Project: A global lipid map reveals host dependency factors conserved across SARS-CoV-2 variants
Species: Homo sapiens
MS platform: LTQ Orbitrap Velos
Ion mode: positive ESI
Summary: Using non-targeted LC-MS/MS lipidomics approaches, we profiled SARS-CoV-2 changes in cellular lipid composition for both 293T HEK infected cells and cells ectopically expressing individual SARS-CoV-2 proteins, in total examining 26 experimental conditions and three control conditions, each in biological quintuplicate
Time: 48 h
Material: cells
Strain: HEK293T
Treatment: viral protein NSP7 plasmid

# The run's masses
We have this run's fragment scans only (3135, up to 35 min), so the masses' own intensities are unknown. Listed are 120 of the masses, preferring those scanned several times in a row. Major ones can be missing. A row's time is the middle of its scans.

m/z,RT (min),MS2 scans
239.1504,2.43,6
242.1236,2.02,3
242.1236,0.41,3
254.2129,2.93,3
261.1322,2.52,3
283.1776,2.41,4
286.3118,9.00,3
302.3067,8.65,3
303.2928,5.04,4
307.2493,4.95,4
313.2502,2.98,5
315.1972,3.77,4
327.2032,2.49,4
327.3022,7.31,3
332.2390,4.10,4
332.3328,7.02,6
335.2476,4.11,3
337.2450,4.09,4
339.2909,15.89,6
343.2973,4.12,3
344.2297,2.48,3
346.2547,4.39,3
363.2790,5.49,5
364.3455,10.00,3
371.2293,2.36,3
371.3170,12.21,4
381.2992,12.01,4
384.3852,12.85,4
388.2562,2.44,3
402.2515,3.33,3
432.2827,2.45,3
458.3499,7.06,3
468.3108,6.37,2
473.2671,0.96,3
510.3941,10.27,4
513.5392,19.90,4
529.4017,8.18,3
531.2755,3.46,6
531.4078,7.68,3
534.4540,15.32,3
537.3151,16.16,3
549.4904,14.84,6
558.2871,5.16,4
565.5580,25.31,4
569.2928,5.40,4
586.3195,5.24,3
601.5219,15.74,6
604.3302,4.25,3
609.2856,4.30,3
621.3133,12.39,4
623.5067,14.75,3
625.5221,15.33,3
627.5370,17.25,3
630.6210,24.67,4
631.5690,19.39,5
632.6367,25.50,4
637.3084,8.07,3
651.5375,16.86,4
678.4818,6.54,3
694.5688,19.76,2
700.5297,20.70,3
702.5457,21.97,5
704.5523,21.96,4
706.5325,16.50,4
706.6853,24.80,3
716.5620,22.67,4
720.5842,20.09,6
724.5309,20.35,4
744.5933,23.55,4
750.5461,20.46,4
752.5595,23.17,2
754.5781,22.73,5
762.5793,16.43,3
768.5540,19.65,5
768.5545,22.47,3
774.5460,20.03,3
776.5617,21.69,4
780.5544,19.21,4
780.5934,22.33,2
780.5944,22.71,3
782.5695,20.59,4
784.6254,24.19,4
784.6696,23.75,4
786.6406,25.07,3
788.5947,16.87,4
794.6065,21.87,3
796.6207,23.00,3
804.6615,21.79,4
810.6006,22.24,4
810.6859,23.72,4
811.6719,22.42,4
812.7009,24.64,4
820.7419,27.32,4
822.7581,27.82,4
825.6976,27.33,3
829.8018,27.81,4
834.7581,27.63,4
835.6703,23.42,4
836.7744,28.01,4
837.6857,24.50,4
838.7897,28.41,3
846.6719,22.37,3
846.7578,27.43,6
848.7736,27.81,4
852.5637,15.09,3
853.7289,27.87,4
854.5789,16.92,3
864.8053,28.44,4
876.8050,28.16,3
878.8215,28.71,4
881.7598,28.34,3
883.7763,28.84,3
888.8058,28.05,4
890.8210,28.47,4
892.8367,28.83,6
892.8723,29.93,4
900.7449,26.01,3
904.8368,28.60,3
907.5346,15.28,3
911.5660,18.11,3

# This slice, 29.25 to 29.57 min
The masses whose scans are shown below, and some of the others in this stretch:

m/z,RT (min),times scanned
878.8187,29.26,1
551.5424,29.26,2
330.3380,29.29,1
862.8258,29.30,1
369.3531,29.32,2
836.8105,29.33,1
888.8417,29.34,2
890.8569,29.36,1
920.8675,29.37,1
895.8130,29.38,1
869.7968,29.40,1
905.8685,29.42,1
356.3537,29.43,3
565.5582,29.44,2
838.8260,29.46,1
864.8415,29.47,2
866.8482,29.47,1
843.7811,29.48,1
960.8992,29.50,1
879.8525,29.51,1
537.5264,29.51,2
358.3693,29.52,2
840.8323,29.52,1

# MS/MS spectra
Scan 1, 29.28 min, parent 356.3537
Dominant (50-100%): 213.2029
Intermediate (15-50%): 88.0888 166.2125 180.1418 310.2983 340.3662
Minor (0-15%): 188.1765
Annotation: Composition C22H46NO2+; not identified further. Much of the strong signal is not assigned to this ion.

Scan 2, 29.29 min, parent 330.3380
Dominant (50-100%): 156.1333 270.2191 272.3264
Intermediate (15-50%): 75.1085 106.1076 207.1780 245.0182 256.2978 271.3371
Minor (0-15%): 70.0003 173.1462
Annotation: Best ion formula, uncertain: C20H44NO2+. Much of the strong signal is not assigned to this ion.

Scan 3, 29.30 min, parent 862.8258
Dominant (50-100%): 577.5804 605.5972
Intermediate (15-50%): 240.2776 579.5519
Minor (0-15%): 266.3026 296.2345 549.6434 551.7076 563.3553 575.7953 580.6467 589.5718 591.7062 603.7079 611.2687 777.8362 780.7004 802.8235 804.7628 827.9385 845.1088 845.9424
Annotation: Best ion formula, uncertain: C55H108NO5+. This scan alone may not settle the call.

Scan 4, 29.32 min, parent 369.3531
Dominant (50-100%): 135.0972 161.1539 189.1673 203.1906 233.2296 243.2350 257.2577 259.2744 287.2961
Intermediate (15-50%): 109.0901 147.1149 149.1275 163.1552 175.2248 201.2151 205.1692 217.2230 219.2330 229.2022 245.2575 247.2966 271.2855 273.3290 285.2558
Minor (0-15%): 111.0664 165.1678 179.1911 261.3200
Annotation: Composition C27H45+; not identified further. This scan alone may not settle the call. Much of the strong signal is not assigned to this ion.

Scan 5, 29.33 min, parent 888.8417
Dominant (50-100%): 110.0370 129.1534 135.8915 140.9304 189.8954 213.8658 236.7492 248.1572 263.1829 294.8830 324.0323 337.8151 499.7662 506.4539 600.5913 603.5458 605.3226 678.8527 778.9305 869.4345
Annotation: Best ion formula, uncertain: C57H110NO5+. This scan alone may not settle the call.

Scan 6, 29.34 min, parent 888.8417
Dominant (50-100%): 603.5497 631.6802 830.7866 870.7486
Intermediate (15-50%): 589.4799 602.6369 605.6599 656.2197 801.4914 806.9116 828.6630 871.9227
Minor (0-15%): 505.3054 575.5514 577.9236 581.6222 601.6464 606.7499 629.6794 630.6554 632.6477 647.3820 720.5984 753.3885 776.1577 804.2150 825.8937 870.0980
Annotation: Best ion formula, uncertain: C57H110NO5+.

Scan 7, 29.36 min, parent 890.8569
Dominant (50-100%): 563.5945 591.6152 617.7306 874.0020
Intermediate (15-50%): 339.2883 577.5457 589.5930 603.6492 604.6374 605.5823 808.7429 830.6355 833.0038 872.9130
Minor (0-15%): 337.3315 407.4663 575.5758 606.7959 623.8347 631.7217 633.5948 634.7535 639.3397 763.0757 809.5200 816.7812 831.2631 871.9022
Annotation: Best ion formula, uncertain: C57H112NO5+.

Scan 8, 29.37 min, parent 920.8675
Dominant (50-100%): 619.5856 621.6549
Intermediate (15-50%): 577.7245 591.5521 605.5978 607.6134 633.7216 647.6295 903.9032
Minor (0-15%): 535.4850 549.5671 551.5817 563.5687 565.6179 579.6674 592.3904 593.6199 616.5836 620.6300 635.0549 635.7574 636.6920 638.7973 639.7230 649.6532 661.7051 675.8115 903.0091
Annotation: Best ion formula, uncertain: C58H114NO6+.

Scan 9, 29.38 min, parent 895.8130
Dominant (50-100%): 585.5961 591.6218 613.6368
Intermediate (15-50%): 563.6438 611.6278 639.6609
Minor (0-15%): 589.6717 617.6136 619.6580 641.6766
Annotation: Best ion formula, uncertain: C57H108NaO5+. Another ion of the same compound would help confirm this.

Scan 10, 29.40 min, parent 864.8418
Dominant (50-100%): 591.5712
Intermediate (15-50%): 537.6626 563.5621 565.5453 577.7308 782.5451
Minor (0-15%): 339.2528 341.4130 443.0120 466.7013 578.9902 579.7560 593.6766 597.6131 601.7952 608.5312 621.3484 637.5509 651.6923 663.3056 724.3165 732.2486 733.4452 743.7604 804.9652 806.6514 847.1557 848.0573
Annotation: Best ion formula, uncertain: C55H110NO5+.

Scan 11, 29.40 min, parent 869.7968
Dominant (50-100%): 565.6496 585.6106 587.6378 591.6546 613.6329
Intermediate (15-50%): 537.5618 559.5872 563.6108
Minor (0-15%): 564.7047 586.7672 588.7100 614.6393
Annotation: Best ion formula, uncertain: C55H106NaO5+. Another ion of the same compound would help confirm this.

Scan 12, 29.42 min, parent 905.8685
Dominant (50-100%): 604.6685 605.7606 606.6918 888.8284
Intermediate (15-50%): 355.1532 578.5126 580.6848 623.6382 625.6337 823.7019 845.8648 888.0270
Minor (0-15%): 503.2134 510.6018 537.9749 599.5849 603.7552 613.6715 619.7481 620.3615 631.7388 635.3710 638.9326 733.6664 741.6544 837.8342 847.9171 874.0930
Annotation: Best ion formula, uncertain: C57H113N2O5+. Another ion of the same compound would help confirm this.

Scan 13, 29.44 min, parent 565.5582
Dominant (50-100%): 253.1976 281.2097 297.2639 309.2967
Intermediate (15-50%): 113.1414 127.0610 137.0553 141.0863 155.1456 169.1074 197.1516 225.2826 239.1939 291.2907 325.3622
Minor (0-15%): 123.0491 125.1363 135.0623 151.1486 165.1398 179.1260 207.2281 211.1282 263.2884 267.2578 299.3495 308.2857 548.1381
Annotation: By mass alone: 165.1398 C10H17N2+, 151.1486 C11H19+.

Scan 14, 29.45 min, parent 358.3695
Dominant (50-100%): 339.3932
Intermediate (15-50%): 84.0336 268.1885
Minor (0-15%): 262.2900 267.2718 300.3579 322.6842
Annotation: Best ion formula, uncertain: C22H48NO2+. Much of the strong signal is not assigned to this ion.

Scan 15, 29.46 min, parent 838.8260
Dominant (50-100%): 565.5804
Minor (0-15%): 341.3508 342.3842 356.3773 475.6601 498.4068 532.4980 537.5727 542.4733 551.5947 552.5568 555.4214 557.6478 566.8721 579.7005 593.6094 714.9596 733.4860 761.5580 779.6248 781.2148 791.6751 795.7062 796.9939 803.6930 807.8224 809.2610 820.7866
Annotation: Best ion formula, uncertain: C53H108NO5+. This scan alone may not settle the call.

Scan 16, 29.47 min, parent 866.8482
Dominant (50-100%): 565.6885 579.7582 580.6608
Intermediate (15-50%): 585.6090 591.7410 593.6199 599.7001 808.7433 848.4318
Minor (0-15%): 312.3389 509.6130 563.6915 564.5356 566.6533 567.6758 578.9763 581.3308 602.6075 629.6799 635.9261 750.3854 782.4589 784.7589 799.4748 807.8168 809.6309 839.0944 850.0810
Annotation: Best ion formula, uncertain: C55H110NO5+. What was isolated is the M+2 isotope of that ion.

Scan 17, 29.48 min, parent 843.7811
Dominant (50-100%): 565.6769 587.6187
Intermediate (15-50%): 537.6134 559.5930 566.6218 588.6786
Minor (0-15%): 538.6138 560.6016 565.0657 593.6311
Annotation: Best ion formula, uncertain: C53H104NaO5+. Another ion of the same compound would help confirm this.

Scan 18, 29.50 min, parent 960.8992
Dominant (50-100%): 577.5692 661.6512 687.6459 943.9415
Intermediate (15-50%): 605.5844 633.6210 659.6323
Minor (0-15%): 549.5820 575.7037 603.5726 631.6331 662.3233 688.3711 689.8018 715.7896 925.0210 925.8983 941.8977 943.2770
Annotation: Ion C61H118NO6+, likely [M+NH4]+ of C61H114O6; structure open.

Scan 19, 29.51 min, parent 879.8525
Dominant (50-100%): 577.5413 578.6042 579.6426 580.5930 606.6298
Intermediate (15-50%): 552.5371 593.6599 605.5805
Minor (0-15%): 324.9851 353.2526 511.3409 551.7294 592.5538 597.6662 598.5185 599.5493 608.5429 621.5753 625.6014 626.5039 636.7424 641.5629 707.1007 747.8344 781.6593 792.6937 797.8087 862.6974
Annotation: Best ion formula, uncertain: C55H111N2O5+. Another ion of the same compound would help confirm this.

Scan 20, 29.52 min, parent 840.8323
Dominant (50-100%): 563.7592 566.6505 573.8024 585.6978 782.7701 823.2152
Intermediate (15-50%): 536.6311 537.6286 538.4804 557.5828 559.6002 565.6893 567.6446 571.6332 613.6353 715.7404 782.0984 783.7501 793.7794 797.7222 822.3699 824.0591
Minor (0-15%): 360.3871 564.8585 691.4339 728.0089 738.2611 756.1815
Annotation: Best ion formula, uncertain: C53H108NO5+. What was isolated is the M+2 isotope of that ion.

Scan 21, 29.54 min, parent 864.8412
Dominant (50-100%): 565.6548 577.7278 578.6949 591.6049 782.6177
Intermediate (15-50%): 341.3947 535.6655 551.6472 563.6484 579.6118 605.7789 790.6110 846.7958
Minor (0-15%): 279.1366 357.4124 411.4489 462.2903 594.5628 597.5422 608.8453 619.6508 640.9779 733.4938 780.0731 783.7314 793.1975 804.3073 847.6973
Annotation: Best ion formula, uncertain: C55H110NO5+. This scan alone may not settle the call.

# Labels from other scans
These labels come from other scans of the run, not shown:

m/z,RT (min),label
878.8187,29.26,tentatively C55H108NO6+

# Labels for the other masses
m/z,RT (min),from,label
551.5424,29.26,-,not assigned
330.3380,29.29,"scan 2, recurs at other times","tentatively C20H44NO2+ (the spectrum may be mixed) (perhaps background, or a peak's tail)"
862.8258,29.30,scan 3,tentatively C55H108NO5+
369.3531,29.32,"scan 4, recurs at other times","probably C27H45+ (the spectrum may be mixed) (perhaps background, or a peak's tail)"
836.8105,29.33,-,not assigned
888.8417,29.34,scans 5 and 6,tentatively C57H110NO5+
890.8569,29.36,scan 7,tentatively C57H112NO5+
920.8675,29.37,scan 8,tentatively C58H114NO6+
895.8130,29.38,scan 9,tentatively C57H108NaO5+
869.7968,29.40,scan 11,tentatively C55H106NaO5+
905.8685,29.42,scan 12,tentatively C57H113N2O5+
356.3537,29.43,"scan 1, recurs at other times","probably C22H46NO2+ (the spectrum may be mixed) (perhaps background, or a peak's tail)"
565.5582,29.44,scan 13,not assigned
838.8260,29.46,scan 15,tentatively C53H108NO5+
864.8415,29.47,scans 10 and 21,tentatively C55H110NO5+
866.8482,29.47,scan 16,perhaps an isotope peak of C55H110NO5+
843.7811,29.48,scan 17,tentatively C53H104NaO5+
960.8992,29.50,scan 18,probably C61H114O6 [M+NH4]+
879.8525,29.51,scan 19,tentatively C55H111N2O5+
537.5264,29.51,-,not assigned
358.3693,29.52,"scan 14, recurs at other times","tentatively C22H48NO2+ (the spectrum may be mixed) (perhaps background, or a peak's tail)"
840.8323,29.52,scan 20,perhaps an isotope peak of C53H108NO5+